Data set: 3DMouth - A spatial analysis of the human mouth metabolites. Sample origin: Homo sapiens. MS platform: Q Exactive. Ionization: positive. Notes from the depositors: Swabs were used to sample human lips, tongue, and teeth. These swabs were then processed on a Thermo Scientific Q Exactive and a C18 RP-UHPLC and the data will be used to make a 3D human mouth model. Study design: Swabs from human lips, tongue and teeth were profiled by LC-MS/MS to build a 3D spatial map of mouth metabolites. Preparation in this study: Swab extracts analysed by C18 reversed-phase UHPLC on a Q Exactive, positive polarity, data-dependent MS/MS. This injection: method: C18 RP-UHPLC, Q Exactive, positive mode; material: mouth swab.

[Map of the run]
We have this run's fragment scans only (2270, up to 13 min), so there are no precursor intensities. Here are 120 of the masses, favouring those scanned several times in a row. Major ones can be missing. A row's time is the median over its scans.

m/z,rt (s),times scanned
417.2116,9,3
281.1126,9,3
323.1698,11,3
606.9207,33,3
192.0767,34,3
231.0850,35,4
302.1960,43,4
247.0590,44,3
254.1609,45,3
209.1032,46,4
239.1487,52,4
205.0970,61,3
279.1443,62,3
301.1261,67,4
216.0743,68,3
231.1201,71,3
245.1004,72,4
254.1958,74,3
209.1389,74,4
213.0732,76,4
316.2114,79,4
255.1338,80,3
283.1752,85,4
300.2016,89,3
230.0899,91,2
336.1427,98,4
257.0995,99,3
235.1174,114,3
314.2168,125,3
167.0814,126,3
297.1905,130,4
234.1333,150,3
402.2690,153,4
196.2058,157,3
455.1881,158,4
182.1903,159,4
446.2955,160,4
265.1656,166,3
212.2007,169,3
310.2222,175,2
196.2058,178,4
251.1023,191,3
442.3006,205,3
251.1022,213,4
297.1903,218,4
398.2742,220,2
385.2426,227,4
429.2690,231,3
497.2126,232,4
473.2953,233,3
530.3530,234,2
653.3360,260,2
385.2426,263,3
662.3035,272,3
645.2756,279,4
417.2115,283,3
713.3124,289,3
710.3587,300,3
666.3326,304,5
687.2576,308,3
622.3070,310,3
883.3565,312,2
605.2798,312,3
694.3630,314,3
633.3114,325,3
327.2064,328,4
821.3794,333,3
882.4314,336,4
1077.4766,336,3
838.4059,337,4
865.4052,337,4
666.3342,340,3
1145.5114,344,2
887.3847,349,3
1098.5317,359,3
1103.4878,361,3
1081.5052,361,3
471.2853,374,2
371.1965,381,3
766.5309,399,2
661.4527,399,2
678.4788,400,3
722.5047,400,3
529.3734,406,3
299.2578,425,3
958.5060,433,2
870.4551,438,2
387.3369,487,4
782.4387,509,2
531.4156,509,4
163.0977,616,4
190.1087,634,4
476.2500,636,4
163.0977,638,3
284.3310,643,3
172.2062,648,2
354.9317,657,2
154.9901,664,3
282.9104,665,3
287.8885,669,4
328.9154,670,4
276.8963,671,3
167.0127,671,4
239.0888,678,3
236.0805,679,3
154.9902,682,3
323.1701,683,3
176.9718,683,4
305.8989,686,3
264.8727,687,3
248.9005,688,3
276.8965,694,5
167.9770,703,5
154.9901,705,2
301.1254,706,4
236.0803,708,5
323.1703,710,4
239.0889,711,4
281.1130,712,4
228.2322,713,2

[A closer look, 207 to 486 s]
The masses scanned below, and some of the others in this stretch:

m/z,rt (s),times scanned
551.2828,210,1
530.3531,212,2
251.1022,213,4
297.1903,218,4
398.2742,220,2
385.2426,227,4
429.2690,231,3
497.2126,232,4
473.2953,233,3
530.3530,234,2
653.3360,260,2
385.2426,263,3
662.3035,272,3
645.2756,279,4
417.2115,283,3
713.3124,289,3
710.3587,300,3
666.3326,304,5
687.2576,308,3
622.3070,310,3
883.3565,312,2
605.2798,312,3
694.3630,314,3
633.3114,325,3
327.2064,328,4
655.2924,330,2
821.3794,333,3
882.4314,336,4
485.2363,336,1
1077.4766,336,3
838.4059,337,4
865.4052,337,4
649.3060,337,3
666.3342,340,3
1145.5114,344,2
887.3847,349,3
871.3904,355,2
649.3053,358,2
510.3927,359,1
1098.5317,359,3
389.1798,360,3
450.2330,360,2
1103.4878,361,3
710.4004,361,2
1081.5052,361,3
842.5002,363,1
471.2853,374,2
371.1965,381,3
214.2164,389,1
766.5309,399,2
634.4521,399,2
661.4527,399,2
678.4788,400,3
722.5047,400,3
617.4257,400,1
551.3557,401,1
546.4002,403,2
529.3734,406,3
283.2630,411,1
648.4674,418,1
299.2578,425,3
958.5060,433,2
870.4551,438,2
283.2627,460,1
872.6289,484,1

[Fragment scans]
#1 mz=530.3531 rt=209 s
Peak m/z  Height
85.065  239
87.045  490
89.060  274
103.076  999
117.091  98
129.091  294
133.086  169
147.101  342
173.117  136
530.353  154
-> [M+NH4]+ of C24H48O11; best candidate, uncertain: C=CCOCCOCCOCCOCCOCCOCCOCCOCCOCCOCCOC. Estimated probability 0.53.
Possible structures for C24H48O11 [M+NH4]+ (probability): C=CCOCCOCCOCCOCCOCCOCCOCCOCCOCCOCCOC, p=0.53; C=COCCCOCCOCCOCCOCCOCCOCCOCCOCCOCCOC, p=0.03; other, p=0.44

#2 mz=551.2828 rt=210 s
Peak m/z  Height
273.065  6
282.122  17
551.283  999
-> Elutes with scan 1, and together they fit one molecule, C24H48O11, as [M+NH4]+ there and [M+K]+ here. The ion is then C24H48KO11+.

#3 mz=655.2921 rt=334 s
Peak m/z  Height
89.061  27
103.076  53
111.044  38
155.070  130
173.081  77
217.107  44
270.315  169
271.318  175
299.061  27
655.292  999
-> Tentative composition C30H48NaO14+. Another ion of the same compound would help confirm this. Estimated probability 0.68.

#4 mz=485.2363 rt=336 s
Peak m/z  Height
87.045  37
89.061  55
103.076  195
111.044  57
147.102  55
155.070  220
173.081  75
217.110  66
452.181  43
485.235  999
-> Small ions: 89.061 C4H9O2+, 87.045 C4H7O2+. Often a marker: 89.061 (polyethylene glycol unit); isomers are possible.

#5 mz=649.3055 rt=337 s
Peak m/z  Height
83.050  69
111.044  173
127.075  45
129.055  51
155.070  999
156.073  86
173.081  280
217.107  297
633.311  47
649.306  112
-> Assigned product ions: 217.107 C10H17O5+, 173.081 C8H13O4+, 111.044 C6H7O2+. Tentative composition C30H49O15+. Estimated probability 0.66.
Possible structures for C30H48O15 [M+H]+ (probability): O=C1CCCCC(=O)OCCOCCOC(=O)CCCCC(=O)OCCOCCOC(=O)CCCCC(=O)OCCOCCO1 (in silico), p=0.22; other, p=0.78

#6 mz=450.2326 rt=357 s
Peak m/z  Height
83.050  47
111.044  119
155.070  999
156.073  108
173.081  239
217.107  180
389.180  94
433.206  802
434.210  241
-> Mass differences fit NH3 to 433.206. Likely 1,4,7,14,17,20-hexaoxacyclohexacosane-8,13,21,26-tetrone, O=C1CCCCC(=O)OCCOCCOC(=O)CCCCC(=O)OCCOCCO1 (C20H32O10, [M+NH4]+). Estimated probability 0.74.
Possible structures for C20H32O10 [M+NH4]+ (probability): 1,4,7,14,17,20-hexaoxacyclohexacosane-8,13,21,26-tetrone, O=C1CCCCC(=O)OCCOCCOC(=O)CCCCC(=O)OCCOCCO1, p=0.74; other, p=0.26

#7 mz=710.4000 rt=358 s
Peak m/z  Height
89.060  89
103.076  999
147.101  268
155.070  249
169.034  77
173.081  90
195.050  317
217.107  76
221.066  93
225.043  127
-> Small ions: 89.060 C4H9O2+.

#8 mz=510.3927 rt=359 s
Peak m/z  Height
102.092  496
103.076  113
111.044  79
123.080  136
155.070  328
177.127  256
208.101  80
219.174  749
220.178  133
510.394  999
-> Formula candidates: C26H57NO6P+ 0.27.

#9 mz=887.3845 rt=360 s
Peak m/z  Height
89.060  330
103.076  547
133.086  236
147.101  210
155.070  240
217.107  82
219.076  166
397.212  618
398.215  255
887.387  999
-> Likely formula C40H64O20 ([M+Na]+, ion C40H64NaO20+). Another ion of the same compound would help confirm this. Estimated probability 0.85.

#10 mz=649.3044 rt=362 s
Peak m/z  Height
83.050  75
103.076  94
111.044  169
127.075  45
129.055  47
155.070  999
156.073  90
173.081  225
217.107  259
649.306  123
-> Assigned ions: 217.107 C10H17O5+, 173.081 C8H13O4+, 111.044 C6H7O2+, 103.076 C5H11O2+. Tentative composition C30H49O15+. Estimated probability 0.66.
Possible structures for C30H48O15 [M+H]+ (probability): O=C1CCCCC(=O)OCCOCCOC(=O)CCCCC(=O)OCCOCCOC(=O)CCCCC(=O)OCCOCCO1 (in silico), p=0.22; other, p=0.78

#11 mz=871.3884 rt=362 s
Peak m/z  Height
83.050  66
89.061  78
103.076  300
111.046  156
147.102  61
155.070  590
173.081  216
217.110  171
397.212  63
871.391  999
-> Small ions: 111.046 C6H7O2+, 89.061 C4H9O2+.

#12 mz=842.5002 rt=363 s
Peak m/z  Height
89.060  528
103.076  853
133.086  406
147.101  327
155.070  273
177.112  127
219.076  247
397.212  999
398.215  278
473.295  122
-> Small ions: 89.060 C4H9O2+. Often a marker: 89.060 (polyethylene glycol unit); isomers are possible.

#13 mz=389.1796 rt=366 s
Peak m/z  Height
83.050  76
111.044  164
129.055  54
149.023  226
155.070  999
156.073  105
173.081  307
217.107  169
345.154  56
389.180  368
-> [M+H]+ of C18H28O9; best candidate, uncertain: 1,4,7,14,17-pentaoxacyclotricosane-8,13,18,23-tetrone, O=C1CCCCC(=O)OCCOC(=O)CCCCC(=O)OCCOCCO1. Estimated probability 0.65.
Possible structures for C18H28O9 [M+H]+ (probability): 1,4,7,14,17-pentaoxacyclotricosane-8,13,18,23-tetrone, O=C1CCCCC(=O)OCCOC(=O)CCCCC(=O)OCCOCCO1, p=0.65; other, p=0.35

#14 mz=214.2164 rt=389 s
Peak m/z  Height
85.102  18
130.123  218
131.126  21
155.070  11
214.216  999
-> Likely formula C13H27NO ([M+H]+, ion C13H28NO+). Estimated probability 1.00.

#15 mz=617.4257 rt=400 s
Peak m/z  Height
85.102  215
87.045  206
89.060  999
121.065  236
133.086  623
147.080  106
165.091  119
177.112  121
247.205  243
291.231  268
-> [M+H]+ of C33H60O10: Nonoxynol-9, CCCCCCCCCc1ccc(OCCOCCOCCOCCOCCOCCOCCOCCOCCO)cc1, or an isomer much like it. Estimated probability 0.90.
Possible structures for C33H60O10 [M+H]+ (probability): Nonoxynol-9, CCCCCCCCCc1ccc(OCCOCCOCCOCCOCCOCCOCCOCCOCCO)cc1, p=0.38; CCC(C)CC(C)(CC)c1ccc(OCCOCCOCCOCCOCCOCCOCCOCCOCCO)cc1, p=0.13; CCC(C)CCC(CC)c1ccc(OCCOCCOCCOCCOCCOCCOCCOCCOCCO)cc1, p=0.09; CCCCCCC(C)(C)c1ccc(OCCOCCOCCOCCOCCOCCOCCOCCOCCO)cc1, p=0.06; other, p=0.34

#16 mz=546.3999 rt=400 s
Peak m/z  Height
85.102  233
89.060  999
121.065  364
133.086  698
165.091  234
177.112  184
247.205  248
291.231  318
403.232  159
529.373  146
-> Mass differences fit NH3 to 529.373. Tentatively CCCCCCCCCc1ccc(OCCOCCOCCOCCOCCOCCOCCO)cc1 or a related isomer (C29H52O8, [M+NH4]+). Estimated probability 0.52.
Possible structures for C29H52O8 [M+NH4]+ (probability): CCCCCCCCCc1ccc(OCCOCCOCCOCCOCCOCCOCCO)cc1, p=0.22; CCCCCCC(C)(C)c1ccc(OCCOCCOCCOCCOCCOCCOCCO)cc1, p=0.18; other, p=0.60

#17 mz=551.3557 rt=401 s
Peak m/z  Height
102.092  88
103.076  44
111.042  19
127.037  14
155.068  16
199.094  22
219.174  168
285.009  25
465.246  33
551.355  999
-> Comes out with scan 16, and the two masses fit one molecule, C29H52O8, as [M+NH4]+ there and [M+Na]+ here. That would make the ion C29H52NaO8+.
Possible structures for C29H52O8 [M+Na]+ (probability): COCCOCCOCCOCCOCCOCCOCCOc1ccc(C(C)(C)CC(C)(C)C)cc1 (in silico), p=0.11; other, p=0.89

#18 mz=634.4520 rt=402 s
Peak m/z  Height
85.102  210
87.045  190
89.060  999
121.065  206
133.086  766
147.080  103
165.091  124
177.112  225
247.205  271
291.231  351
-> Elutes with scan 15, and together they fit one molecule, C33H60O10, as [M+H]+ there and [M+NH4]+ here. Nonoxynol-9, C33H60O10, [M+NH4]+, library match (level 2). SMILES CCCCCCCCCc1ccc(OCCOCCOCCOCCOCCOCCOCCOCCOCCO)cc1

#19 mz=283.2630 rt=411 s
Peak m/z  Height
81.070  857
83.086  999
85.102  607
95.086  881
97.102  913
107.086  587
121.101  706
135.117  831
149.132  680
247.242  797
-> Assigned ions: 97.102 C7H13+, 95.086 C7H11+, 83.086 C6H11+. The ion is C18H35O2+. Estimated probability 1.00.

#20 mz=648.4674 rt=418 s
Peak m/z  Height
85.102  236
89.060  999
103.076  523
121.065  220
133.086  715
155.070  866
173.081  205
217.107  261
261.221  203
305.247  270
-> Likely formula C34H62O10 ([M+NH4]+, ion C34H66NO10+). Estimated probability 0.99.

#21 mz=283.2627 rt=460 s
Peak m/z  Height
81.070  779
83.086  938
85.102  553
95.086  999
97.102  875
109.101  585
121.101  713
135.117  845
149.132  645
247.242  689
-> The ion is C18H35O2+. Estimated probability 1.00.

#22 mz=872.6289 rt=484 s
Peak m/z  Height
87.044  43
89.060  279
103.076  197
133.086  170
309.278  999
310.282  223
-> Assigned ions: 309.278 C20H37O2+, 89.060 C4H9O2+. Likely formula C44H86O15 ([M+NH4]+, ion C44H90NO15+). Estimated probability 0.90.
Possible structures for C44H86O15 [M+NH4]+ (probability): CCCCCCCCC=CCCCCCCCC(=O)OCCOCCOCCOCCOCCOCCOCCOCCOCCOCCOCCOCCOCCO (in silico), p=0.20; other, p=0.80

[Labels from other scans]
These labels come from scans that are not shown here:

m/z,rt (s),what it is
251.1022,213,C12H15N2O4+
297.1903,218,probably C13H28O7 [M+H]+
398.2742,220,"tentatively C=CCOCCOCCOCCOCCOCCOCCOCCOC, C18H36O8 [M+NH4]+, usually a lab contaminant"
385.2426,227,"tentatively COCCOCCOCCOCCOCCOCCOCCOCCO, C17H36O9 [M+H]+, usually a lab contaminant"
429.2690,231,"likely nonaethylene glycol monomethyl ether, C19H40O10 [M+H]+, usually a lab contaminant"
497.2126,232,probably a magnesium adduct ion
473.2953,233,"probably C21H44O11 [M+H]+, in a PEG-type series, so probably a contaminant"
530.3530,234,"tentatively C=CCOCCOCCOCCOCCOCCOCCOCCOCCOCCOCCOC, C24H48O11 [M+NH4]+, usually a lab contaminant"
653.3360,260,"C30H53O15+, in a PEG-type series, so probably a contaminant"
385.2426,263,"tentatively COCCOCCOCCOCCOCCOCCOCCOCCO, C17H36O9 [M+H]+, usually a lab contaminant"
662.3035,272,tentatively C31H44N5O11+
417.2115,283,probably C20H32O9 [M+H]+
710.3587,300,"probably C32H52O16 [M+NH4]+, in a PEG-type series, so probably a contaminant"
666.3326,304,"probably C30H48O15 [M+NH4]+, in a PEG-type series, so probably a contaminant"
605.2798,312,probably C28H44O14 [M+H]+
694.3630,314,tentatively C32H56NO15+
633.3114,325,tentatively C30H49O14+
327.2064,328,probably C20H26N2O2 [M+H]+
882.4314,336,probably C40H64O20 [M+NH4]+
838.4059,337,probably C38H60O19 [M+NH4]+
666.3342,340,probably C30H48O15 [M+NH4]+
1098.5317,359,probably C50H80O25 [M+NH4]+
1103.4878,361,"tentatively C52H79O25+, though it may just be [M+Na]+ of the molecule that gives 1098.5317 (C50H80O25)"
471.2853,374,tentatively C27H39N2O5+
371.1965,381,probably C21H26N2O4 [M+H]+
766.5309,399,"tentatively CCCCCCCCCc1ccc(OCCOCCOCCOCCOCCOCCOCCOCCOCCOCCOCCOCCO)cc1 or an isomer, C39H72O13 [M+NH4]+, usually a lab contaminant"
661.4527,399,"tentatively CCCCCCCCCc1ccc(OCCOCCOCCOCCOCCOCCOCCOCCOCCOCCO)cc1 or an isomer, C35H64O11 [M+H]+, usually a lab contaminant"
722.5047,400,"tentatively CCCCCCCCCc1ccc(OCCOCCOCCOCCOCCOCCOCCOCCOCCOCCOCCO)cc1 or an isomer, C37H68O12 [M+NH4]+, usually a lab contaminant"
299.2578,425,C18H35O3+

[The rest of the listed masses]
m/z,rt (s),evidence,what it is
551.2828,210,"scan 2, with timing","probably [M+K]+ of the molecule that gives 530.3531 (tentatively C=CCOCCOCCOCCOCCOCCOCCOCCOCCOCCOCCOC), usually a lab contaminant"
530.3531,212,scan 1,"tentatively C=CCOCCOCCOCCOCCOCCOCCOCCOCCOCCOCCOC, C24H48O11 [M+NH4]+, usually a lab contaminant"
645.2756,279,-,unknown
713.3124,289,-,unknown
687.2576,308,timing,"probably [M+K]+ of the molecule that gives 666.3326 (C30H48O15), in a PEG-type series, so probably a contaminant"
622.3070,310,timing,probably [M+NH4]+ of the molecule that gives 605.2798 (C28H44O14)
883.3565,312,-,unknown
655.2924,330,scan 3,tentatively C30H48NaO14+
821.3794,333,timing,probably [M+H]+ of the molecule that gives 838.4059 (C38H60O19)
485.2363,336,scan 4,unknown
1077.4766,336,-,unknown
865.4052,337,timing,probably [M+H]+ of the molecule that gives 882.4314 (C40H64O20)
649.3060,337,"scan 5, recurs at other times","tentatively C30H49O15+ (perhaps background, or a peak's tail)"
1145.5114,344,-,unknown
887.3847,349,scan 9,probably C40H64O20 [M+Na]+
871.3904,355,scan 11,unknown
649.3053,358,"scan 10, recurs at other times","tentatively C30H49O15+ (perhaps background, or a peak's tail)"
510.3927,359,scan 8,unknown
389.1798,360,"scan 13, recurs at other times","tentatively 1,4,7,14,17-pentaoxacyclotricosane-8,13,18,23-tetrone, C18H28O9 [M+H]+, usually a lab contaminant (perhaps background, or a peak's tail)"
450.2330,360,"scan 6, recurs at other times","likely 1,4,7,14,17,20-hexaoxacyclohexacosane-8,13,21,26-tetrone, C20H32O10 [M+NH4]+, usually a lab contaminant (perhaps background, or a peak's tail)"
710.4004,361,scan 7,unknown
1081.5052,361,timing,probably [M+H]+ of the molecule that gives 1098.5317 (C50H80O25)
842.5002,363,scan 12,unknown
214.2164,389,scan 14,probably C13H27NO [M+H]+
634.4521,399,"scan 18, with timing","probably [M+NH4]+ of the molecule that gives 617.4257 (Nonoxynol-9 or an isomer), usually a lab contaminant"
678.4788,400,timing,"probably [M+NH4]+ of the molecule that gives 661.4527 (C35H64O11), usually a lab contaminant"
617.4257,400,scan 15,"Nonoxynol-9 or an isomer, C33H60O10 [M+H]+, usually a lab contaminant"
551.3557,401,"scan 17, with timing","probably [M+Na]+ of the molecule that gives 546.4002 (tentatively CCCCCCCCCc1ccc(OCCOCCOCCOCCOCCOCCOCCO)cc1 or an isomer), usually a lab contaminant"
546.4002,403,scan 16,"tentatively CCCCCCCCCc1ccc(OCCOCCOCCOCCOCCOCCOCCO)cc1 or an isomer, C29H52O8 [M+NH4]+, usually a lab contaminant"
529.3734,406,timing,"probably [M+H]+ of the molecule that gives 546.4002 (tentatively CCCCCCCCCc1ccc(OCCOCCOCCOCCOCCOCCOCCO)cc1 or an isomer), usually a lab contaminant"
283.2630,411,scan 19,C18H35O2+
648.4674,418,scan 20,probably C34H62O10 [M+NH4]+
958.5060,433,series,"likely an ethoxylated polymer, one of a series with steps of C2H4O"
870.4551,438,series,"likely an ethoxylated polymer, one of a series with steps of C2H4O"
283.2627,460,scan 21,C18H35O2+
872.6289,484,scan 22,probably C44H86O15 [M+NH4]+

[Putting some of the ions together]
- At 212 s, 2 masses probably come from one molecule, tentatively C=CCOCCOCCOCCOCCOCCOCCOCCOCCOCCOCCOC (C24H48O11), usually a lab contaminant: 530.3531 [M+NH4]+ and 551.2828 [M+K]+.
- At 304 s, 2 masses probably come from one molecule, C30H48O15, in a PEG-type series, so probably a contaminant: 666.3326 [M+NH4]+ and 687.2576 [M+K]+.
- At 312 s, 2 masses probably come from one molecule, C28H44O14: 605.2798 [M+H]+ and 622.3070 [M+NH4]+.
- At 336 s, 2 masses probably come from one molecule, C40H64O20: 882.4314 [M+NH4]+ and 865.4052 [M+H]+.
- At 337 s, 2 masses probably come from one molecule, C38H60O19: 838.4059 [M+NH4]+ and 821.3794 [M+H]+.
- At 359 s, 2 masses probably come from one molecule, C50H80O25: 1098.5317 [M+NH4]+ and 1081.5052 [M+H]+.
- At 399 s, 2 masses probably come from one molecule, tentatively CCCCCCCCCc1ccc(OCCOCCOCCOCCOCCOCCOCCOCCOCCOCCO)cc1 or an isomer (C35H64O11), usually a lab contaminant: 661.4527 [M+H]+ and 678.4788 [M+NH4]+.
- At 400 s, 2 masses probably come from one molecule, Nonoxynol-9 or an isomer (C33H60O10), usually a lab contaminant: 617.4257 [M+H]+ and 634.4521 [M+NH4]+.
- At 403 s, 3 masses probably come from one molecule, tentatively CCCCCCCCCc1ccc(OCCOCCOCCOCCOCCOCCOCCO)cc1 or an isomer (C29H52O8), usually a lab contaminant: 546.4002 [M+NH4]+, 529.3734 [M+H]+ and 551.3557 [M+Na]+.